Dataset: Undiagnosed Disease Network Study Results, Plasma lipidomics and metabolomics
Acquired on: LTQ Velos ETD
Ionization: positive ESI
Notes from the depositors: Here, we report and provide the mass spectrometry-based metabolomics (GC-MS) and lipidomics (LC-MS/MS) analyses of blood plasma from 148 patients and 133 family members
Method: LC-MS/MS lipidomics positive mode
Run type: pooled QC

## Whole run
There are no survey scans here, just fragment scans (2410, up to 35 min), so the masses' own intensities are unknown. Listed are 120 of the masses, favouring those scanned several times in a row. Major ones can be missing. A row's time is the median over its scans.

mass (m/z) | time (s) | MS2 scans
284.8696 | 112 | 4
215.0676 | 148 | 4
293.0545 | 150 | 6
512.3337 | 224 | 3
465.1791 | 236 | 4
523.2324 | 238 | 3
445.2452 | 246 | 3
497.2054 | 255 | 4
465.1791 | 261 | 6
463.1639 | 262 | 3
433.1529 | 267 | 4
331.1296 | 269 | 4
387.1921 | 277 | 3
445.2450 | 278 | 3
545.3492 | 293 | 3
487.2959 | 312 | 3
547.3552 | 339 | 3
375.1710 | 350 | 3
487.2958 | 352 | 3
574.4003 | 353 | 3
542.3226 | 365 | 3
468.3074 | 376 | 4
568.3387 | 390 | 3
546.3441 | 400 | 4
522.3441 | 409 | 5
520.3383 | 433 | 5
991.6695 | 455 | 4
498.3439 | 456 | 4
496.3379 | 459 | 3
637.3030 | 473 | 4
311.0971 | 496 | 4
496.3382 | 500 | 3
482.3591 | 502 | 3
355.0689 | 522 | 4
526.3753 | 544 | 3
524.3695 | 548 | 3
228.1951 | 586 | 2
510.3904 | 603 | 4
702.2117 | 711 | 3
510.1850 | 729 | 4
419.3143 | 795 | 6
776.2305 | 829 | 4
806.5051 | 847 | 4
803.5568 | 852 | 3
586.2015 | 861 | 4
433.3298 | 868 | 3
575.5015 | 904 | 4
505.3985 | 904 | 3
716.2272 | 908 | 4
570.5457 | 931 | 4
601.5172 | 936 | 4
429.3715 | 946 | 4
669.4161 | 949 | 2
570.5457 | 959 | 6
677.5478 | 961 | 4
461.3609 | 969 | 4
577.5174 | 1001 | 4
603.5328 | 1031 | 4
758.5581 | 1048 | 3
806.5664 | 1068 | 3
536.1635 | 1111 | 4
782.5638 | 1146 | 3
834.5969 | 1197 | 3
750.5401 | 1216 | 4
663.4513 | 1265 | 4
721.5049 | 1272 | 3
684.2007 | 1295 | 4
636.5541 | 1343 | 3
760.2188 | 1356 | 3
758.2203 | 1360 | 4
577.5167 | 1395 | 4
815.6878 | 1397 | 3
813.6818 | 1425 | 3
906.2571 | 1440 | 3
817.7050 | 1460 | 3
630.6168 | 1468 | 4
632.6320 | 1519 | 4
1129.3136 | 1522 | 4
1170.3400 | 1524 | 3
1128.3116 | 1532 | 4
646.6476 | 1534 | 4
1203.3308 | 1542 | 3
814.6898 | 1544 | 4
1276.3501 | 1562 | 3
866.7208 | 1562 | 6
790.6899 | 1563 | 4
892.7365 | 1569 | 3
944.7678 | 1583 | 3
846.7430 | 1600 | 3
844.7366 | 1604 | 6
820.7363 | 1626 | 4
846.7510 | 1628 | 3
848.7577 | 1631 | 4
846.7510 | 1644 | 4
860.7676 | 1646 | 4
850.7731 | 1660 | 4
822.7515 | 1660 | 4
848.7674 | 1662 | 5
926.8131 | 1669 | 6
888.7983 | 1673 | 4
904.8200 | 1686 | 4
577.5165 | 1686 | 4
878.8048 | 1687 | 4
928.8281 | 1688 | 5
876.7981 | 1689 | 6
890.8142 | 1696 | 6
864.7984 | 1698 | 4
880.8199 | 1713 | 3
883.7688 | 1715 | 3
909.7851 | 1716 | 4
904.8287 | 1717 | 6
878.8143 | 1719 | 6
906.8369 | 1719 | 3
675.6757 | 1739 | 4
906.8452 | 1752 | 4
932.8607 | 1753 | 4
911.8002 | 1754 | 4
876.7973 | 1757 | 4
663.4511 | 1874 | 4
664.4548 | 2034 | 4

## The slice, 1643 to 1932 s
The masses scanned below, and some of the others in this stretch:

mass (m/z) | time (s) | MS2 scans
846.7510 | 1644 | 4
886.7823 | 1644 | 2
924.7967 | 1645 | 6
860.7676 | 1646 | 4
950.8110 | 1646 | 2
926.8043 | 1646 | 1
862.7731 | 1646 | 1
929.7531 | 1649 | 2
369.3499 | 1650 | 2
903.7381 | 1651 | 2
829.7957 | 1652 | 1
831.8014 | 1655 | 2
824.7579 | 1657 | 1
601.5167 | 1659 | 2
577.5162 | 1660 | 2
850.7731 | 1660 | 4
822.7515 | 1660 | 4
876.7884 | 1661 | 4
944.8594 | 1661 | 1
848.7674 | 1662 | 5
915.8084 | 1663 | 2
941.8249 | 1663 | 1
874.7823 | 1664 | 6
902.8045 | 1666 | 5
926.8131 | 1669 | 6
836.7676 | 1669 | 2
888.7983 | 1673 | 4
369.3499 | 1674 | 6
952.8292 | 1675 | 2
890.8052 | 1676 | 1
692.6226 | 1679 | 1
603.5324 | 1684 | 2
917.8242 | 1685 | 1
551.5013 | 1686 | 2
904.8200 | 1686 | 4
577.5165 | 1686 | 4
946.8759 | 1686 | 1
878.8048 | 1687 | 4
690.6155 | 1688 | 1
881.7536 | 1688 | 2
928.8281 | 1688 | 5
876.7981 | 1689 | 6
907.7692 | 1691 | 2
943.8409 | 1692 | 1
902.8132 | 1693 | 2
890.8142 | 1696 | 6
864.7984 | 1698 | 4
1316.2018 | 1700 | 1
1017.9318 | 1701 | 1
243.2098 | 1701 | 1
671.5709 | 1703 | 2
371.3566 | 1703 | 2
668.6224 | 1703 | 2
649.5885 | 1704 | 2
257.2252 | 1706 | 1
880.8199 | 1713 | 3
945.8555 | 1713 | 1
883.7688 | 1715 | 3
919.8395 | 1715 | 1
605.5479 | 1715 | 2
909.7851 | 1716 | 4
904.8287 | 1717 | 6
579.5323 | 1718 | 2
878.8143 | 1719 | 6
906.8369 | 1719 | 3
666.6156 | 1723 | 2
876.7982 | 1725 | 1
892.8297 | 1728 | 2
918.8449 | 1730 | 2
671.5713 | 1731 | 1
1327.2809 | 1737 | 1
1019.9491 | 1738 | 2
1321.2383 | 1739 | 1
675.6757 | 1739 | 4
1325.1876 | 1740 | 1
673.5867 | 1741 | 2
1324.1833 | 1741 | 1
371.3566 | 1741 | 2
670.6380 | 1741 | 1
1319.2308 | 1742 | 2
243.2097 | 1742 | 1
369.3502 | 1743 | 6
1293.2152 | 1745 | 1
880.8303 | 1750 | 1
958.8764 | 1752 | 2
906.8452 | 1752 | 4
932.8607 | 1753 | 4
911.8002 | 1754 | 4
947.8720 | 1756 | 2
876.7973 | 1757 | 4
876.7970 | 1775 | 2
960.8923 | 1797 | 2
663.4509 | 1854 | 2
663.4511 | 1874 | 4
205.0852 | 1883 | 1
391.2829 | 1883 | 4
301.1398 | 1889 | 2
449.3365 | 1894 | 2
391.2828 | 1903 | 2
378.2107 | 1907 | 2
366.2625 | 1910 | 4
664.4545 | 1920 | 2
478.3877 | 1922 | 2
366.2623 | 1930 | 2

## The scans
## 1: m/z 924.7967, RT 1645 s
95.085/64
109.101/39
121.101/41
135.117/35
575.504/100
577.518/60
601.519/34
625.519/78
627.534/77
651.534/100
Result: Level 3: TG 56:6 | C59H102O6 | [M+NH4]+.
Peak assignments: 651.534 = C43H71O4+; 627.534 = C41H71O4+; 625.519 = C41H69O4+; 601.519 = C39H69O4+; 577.518 = C37H69O4+; 575.504 = C37H67O4+; 135.117 = C10H15+; 121.101 = C9H13+; 109.101 = C8H13+; 95.085 = C7H11+

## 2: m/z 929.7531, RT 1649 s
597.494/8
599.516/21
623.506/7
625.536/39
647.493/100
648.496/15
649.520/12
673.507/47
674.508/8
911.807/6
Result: Appears at about the same time as scan 1, and together they fit one molecule, C59H102O6, as [M+NH4]+ there and [M+Na]+ here. That would make the ion C59H102NaO6+.

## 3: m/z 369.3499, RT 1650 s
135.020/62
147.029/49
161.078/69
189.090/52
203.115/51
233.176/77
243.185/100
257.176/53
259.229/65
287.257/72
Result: Ion formula C27H45+; adduct and structure open. A better scan would help confirm this. Much of the strong signal is not assigned to this ion.

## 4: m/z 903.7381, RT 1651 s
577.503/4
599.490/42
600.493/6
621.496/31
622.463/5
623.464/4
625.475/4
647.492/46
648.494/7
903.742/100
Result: Ion formula C57H100NaO6+; adduct and structure open. A better scan would help confirm this. Much of the strong signal is not assigned to this ion.

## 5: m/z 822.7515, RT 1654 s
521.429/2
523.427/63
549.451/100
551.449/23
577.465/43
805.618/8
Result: Ion formula C51H100NO6+; adduct and structure open. A better scan would help confirm this. Much of the strong signal is not assigned to this ion.

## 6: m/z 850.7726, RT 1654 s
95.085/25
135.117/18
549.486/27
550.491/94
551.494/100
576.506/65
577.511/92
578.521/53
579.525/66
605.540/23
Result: Best ion formula, uncertain: C53H102NO6+. The selected precursor is its M+2 isotope peak.

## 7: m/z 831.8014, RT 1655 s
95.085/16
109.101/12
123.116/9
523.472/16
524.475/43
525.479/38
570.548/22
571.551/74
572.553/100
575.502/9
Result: Low-mass fragments fit 123.116 C9H15+, 109.101 C8H13+, 95.085 C7H11+.

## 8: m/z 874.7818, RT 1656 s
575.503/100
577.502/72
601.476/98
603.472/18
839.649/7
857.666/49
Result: Best ion formula, uncertain: C55H104NO6+.

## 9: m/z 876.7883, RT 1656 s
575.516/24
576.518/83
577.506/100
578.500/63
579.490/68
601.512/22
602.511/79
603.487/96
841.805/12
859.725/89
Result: Best ion formula, uncertain: C55H104NO6+. The selected precursor is its M+2 isotope peak.

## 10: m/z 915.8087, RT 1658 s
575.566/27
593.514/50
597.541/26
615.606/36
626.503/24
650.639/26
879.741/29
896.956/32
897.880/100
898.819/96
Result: Best ion formula, uncertain: C57H107N2O6+. This ion alone may not settle the call.

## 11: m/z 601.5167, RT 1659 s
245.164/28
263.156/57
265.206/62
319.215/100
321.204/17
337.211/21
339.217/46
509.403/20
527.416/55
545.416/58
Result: Best ion formula, uncertain: C39H69O4+. A better scan would help confirm this. Much of the strong signal is not assigned to this ion.

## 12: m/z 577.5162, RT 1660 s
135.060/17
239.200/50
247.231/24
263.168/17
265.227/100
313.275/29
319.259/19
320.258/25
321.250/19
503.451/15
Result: Best ion formula, uncertain: C37H69O4+. A better scan would help confirm this.

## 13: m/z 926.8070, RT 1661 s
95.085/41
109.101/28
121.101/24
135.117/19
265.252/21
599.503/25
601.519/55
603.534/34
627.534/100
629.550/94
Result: Best ion formula, uncertain: C59H106NO6+.

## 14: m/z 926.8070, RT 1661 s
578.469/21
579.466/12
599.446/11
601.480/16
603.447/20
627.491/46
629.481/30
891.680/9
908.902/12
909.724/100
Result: Best ion formula, uncertain: C59H106NO6+. The selected precursor is its M+2 isotope peak.

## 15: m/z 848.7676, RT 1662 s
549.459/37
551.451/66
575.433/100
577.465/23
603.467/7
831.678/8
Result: Ion formula C53H102NO6+; adduct and structure open. A better scan would help confirm this. Much of the strong signal is not assigned to this ion.

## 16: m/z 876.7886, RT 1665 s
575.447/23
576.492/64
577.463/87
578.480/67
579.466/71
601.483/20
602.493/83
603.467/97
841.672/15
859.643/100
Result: Best ion formula, uncertain: C55H104NO6+. The selected precursor is its M+2 isotope peak.

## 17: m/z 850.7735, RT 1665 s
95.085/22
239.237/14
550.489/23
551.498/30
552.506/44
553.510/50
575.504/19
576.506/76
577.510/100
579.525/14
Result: Ion formula C53H102NO6+; adduct and structure open. The selected precursor is its M+2 isotope peak.

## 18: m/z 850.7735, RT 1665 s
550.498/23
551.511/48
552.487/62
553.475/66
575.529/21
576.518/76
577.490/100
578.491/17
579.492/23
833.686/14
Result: Best ion formula, uncertain: C53H102NO6+. The selected precursor is its M+2 isotope peak.

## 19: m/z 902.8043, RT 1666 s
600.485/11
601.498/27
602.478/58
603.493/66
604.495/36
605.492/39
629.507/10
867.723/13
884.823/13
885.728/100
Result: Best ion formula, uncertain: C57H106NO6+. The selected precursor is its M+2 isotope peak.

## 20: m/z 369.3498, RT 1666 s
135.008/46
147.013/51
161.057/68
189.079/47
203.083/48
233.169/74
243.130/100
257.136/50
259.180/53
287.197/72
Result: Ion formula C27H45+; adduct and structure open. A better scan would help confirm this. Much of the strong signal is not assigned to this ion.

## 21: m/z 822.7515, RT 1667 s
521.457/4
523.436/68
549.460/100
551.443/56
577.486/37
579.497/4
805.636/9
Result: Best ion formula, uncertain: C51H100NO6+. A better scan would help confirm this. Much of the strong signal is not assigned to this ion.

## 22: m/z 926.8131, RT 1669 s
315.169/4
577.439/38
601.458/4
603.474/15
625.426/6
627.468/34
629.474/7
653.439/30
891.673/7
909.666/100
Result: Best ion formula, uncertain: C59H108NO6+. A better scan would help confirm this. Much of the strong signal is not assigned to this ion.

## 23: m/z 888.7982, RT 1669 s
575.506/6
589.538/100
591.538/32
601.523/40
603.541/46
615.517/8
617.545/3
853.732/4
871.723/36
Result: Ion formula C56H106NO6+; adduct and structure open. (p = 0.98). Likely class: Glycerolipids. A better scan would help confirm this.
Peak assignments: 589.538 = C35H73O6+

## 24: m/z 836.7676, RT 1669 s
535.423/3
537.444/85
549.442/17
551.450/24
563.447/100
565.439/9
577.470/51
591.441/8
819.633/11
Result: Best ion formula, uncertain: C52H102NO6+. A better scan would help confirm this. Much of the strong signal is not assigned to this ion.

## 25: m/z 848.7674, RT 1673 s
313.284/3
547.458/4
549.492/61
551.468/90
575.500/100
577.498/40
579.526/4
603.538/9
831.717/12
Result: Ion formula C53H102NO6+; adduct and structure open.

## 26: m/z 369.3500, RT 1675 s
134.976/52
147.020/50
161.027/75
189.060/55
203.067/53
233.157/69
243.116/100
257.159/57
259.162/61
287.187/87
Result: Ion formula C27H45+; adduct and structure open. A better scan would help confirm this. Much of the strong signal is not assigned to this ion.

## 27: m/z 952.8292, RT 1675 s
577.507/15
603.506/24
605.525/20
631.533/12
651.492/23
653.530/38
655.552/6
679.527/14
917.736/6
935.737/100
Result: Best ion formula, uncertain: C61H110NO6+. Much of the strong signal is not assigned to this ion.

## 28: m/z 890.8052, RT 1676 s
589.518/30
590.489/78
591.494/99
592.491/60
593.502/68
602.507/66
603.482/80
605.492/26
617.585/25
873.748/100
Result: Best ion formula, uncertain: C56H106NO6+. The selected precursor is its M+2 isotope peak.

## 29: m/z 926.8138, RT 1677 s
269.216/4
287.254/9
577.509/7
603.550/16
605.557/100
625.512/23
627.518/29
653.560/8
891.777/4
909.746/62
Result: Ion formula C59H108NO6+; adduct and structure open.

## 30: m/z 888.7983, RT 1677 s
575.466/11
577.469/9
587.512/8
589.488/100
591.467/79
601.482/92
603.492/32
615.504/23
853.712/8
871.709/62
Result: Best ion formula, uncertain: C56H106NO6+. A better scan would help confirm this.

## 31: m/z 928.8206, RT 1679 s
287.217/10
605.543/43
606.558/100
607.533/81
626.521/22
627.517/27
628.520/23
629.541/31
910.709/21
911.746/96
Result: Ion formula C59H108NO6+; adduct and structure open. The selected precursor is its M+2 isotope peak.

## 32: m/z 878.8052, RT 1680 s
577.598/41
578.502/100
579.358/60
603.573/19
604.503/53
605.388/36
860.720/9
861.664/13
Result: Best ion formula, uncertain: C55H106NO6+. The selected precursor is its M+2 isotope peak.

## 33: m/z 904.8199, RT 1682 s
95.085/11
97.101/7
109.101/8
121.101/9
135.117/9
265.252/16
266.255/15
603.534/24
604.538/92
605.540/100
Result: Ion formula C57H108NO6+; adduct and structure open. The selected precursor is its M+2 isotope peak.

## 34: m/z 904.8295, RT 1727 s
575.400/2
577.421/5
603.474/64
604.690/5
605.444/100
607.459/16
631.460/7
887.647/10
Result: Best ion formula, uncertain: C57H110NO6+. Much of the strong signal is not assigned to this ion.

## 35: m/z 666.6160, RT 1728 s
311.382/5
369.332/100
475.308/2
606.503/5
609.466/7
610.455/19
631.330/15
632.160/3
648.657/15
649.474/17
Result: Best ion formula, uncertain: C45H80NO2+. A better scan would help confirm this. Much of the strong signal is not assigned to this ion.

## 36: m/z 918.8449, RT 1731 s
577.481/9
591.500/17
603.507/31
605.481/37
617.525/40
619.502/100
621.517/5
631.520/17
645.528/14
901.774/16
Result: Ion formula C58H112NO6+; adduct and structure open. A better scan would help confirm this. Much of the strong signal is not assigned to this ion.

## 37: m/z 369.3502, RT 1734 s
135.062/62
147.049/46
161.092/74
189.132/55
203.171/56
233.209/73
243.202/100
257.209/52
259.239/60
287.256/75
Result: Ion formula C27H45+; adduct and structure open. A better scan would help confirm this. Much of the strong signal is not assigned to this ion.

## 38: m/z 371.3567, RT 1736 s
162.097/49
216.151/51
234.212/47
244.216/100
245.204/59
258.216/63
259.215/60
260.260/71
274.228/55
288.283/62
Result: Not annotated.

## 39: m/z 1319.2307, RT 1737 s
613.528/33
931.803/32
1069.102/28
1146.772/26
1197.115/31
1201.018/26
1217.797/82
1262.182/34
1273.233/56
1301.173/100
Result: Best ion formula, uncertain: C90H160NO4+. This ion alone may not settle the call. Much of the strong signal is not assigned to this ion.

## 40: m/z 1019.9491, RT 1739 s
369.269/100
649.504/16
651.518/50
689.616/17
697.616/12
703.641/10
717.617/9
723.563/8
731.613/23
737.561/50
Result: Best ion formula, uncertain: C72H123O2+. A better scan would help confirm this. Much of the strong signal is not assigned to this ion.

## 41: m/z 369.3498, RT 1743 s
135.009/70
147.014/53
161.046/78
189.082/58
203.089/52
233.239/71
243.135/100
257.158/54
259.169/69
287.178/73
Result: Ion formula C27H45+; adduct and structure open. A better scan would help confirm this. Much of the strong signal is not assigned to this ion.

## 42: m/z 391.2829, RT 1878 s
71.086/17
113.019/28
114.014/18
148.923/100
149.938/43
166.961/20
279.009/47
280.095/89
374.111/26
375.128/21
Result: Best ion formula, uncertain: C24H39O4+. Much of the strong signal is not assigned to this ion.

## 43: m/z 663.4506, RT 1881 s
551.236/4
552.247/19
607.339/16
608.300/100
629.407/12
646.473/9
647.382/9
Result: Ion formula C42H64O4P+; adduct and structure open. A better scan would help confirm this. Much of the strong signal is not assigned to this ion.

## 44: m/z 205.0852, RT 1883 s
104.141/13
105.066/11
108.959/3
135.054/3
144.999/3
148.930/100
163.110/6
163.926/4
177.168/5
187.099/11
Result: Best ion formula, uncertain: C12H13O3+. A better scan would help confirm this. Much of the strong signal is not assigned to this ion.

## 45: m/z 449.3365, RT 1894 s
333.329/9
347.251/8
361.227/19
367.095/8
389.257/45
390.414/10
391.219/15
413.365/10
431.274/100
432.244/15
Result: Best ion formula, uncertain: C26H45N2O4+. A better scan would help confirm this.

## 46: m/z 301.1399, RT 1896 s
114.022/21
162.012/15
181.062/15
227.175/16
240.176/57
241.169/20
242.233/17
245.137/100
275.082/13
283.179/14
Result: Best ion formula, uncertain: C16H22NaO4+. A better scan would help confirm this.

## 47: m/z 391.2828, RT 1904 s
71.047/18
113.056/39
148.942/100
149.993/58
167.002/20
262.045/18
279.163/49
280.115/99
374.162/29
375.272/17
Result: Best ion formula, uncertain: C24H39O4+. Much of the strong signal is not assigned to this ion.

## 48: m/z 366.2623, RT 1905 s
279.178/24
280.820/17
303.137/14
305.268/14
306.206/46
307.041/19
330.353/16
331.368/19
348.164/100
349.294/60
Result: Best ion formula, uncertain: C21H36NO4+. Much of the strong signal is not assigned to this ion.

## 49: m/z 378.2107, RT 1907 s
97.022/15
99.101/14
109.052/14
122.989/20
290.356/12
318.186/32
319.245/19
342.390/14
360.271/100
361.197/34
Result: Best ion formula, uncertain: C17H32NO8+. A better scan would help confirm this. Much of the strong signal is not assigned to this ion.

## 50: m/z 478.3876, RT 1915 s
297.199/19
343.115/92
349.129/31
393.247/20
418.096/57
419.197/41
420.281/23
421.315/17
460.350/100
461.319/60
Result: Best ion formula, uncertain: C29H52NO4+. A better scan would help confirm this. Much of the strong signal is not assigned to this ion.

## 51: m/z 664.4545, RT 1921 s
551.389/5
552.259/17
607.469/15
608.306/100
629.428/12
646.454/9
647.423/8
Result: Best ion formula, uncertain: C42H64O4P+. The selected precursor is its M+1 isotope peak.

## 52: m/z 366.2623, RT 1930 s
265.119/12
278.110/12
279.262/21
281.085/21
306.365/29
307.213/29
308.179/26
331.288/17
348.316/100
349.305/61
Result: Best ion formula, uncertain: C21H36NO4+. Much of the strong signal is not assigned to this ion.

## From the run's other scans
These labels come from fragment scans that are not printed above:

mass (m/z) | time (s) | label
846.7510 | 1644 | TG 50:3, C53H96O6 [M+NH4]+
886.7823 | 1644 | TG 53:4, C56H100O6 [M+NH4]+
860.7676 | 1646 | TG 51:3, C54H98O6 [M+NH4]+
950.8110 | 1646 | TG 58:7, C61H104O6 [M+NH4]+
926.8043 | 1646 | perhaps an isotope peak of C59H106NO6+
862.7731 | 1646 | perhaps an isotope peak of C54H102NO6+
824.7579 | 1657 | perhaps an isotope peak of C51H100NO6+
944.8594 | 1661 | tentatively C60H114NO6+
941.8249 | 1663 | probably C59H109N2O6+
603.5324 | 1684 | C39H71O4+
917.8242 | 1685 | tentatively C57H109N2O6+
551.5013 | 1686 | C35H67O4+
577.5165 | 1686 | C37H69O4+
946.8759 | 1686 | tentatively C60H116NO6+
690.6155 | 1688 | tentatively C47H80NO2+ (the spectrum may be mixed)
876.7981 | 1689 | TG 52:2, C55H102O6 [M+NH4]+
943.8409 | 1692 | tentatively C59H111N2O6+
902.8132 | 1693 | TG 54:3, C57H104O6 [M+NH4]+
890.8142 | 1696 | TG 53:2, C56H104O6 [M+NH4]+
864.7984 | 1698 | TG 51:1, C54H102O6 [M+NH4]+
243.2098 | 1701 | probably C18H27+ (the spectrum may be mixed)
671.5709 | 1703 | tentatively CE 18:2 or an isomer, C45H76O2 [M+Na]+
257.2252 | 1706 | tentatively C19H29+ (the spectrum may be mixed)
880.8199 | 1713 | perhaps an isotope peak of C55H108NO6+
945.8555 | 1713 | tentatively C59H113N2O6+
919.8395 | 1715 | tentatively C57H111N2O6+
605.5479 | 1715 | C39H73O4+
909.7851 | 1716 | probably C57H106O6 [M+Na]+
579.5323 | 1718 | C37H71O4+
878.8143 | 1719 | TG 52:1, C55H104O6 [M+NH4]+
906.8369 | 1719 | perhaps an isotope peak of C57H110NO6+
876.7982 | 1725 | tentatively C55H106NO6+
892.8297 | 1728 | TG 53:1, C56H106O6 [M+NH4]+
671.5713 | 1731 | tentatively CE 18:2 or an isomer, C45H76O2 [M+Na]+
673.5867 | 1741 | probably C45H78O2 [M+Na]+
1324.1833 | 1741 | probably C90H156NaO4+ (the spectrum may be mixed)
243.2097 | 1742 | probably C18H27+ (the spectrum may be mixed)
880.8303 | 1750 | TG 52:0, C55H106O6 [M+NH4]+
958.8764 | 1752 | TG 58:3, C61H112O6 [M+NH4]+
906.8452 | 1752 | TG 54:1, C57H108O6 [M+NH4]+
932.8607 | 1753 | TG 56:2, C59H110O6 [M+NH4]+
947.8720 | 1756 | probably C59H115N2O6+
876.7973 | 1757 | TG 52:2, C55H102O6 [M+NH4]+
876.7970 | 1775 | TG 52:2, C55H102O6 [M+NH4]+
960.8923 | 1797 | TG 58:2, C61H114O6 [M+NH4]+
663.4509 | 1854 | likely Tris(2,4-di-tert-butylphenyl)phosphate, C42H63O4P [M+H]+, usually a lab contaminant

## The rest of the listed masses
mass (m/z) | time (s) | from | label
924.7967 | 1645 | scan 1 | TG 56:6, C59H102O6 [M+NH4]+
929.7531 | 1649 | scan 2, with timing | probably [M+Na]+ of the molecule that gives 924.7967 (TG 56:6)
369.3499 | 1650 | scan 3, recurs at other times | probably C27H45+ (the spectrum may be mixed) (perhaps background, or a peak's tail)
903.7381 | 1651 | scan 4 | probably C57H100NaO6+ (the spectrum may be mixed)
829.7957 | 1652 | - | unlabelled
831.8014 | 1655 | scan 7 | unlabelled
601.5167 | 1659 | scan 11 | tentatively C39H69O4+ (the spectrum may be mixed)
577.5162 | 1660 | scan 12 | tentatively C37H69O4+
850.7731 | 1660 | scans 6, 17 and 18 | perhaps an isotope peak of C53H102NO6+
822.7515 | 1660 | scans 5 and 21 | probably C51H100NO6+ (the spectrum may be mixed)
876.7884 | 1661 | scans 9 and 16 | perhaps an isotope peak of C55H104NO6+
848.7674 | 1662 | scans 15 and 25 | probably C53H102NO6+ (the spectrum may be mixed)
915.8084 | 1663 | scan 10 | tentatively C57H107N2O6+
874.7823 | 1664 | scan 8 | tentatively C55H104NO6+
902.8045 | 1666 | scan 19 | perhaps an isotope peak of C57H106NO6+
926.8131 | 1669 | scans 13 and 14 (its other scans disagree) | perhaps an isotope peak of C59H106NO6+
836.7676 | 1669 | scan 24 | tentatively C52H102NO6+ (the spectrum may be mixed)
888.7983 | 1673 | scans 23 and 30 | probably C56H106NO6+
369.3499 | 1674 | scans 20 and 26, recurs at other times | probably C27H45+ (the spectrum may be mixed) (perhaps background, or a peak's tail)
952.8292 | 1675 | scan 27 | tentatively C61H110NO6+ (the spectrum may be mixed)
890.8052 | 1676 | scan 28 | perhaps an isotope peak of C56H106NO6+
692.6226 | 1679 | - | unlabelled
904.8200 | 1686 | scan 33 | perhaps an isotope peak of C57H108NO6+
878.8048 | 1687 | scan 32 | perhaps an isotope peak of C55H106NO6+
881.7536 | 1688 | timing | probably [M+Na]+ of the molecule that gives 876.7981 (TG 52:2)
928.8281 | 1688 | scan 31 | perhaps an isotope peak of C59H108NO6+
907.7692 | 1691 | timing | probably [M+Na]+ of the molecule that gives 902.8132 (TG 54:3)
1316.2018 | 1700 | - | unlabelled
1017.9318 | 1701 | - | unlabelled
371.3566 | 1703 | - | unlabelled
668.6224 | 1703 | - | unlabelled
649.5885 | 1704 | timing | probably [M+H]+ of the molecule that gives 671.5709 (tentatively CE 18:2 or an isomer)
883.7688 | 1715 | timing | probably [M+Na]+ of the molecule that gives 878.8143 (TG 52:1)
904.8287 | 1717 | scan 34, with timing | probably [M+NH4]+ of the molecule that gives 909.7851 (C57H106O6)
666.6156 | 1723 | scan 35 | tentatively C45H80NO2+ (the spectrum may be mixed)
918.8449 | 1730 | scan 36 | probably C58H112NO6+ (the spectrum may be mixed)
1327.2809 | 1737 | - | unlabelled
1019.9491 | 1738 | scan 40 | tentatively C72H123O2+ (the spectrum may be mixed)
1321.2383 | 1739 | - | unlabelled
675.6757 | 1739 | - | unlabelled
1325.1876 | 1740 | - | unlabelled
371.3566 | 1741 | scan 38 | unlabelled
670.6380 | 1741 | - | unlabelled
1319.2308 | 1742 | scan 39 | tentatively C90H160NO4+ (the spectrum may be mixed)
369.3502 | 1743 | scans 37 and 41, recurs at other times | probably C27H45+ (the spectrum may be mixed) (perhaps background, or a peak's tail)
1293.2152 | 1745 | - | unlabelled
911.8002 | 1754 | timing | probably [M+Na]+ of the molecule that gives 906.8452 (TG 54:1)
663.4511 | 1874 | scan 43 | probably C42H64O4P+ (the spectrum may be mixed)
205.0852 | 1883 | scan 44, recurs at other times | tentatively C12H13O3+ (the spectrum may be mixed) (perhaps background, or a peak's tail)
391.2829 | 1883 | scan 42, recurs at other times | tentatively C24H39O4+ (the spectrum may be mixed) (perhaps background, or a peak's tail)
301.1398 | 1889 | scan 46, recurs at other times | tentatively C16H22NaO4+ (perhaps background, or a peak's tail)
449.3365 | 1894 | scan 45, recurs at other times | tentatively C26H45N2O4+ (perhaps background, or a peak's tail)
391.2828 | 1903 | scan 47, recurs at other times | tentatively C24H39O4+ (the spectrum may be mixed) (perhaps background, or a peak's tail)
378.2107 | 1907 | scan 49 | tentatively C17H32NO8+ (the spectrum may be mixed)
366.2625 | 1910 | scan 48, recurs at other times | tentatively C21H36NO4+ (the spectrum may be mixed) (perhaps background, or a peak's tail)
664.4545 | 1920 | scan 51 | perhaps an isotope peak of C42H64O4P+
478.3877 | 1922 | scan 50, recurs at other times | tentatively C29H52NO4+ (the spectrum may be mixed) (perhaps background, or a peak's tail)
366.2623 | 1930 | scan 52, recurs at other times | tentatively C21H36NO4+ (the spectrum may be mixed) (perhaps background, or a peak's tail)

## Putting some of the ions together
- At 1645 s, 2 masses probably come from one molecule, TG 56:6 (C59H102O6): 924.7967 [M+NH4]+ and 929.7531 [M+Na]+.
- At 1689 s, 2 masses probably come from one molecule, TG 52:2 (C55H102O6): 876.7981 [M+NH4]+ and 881.7536 [M+Na]+.
- At 1693 s, 2 masses probably come from one molecule, TG 54:3 (C57H104O6): 902.8132 [M+NH4]+ and 907.7692 [M+Na]+.
- At 1703 s, 2 masses probably come from one molecule, tentatively CE 18:2 or an isomer (C45H76O2): 671.5709 [M+Na]+ and 649.5885 [M+H]+.
- At 1716 s, 2 masses probably come from one molecule, C57H106O6: 909.7851 [M+Na]+ and 904.8287 [M+NH4]+.
- At 1719 s, 2 masses probably come from one molecule, TG 52:1 (C55H104O6): 878.8143 [M+NH4]+ and 883.7688 [M+Na]+.
- At 1752 s, 2 masses probably come from one molecule, TG 54:1 (C57H108O6): 906.8452 [M+NH4]+ and 911.8002 [M+Na]+.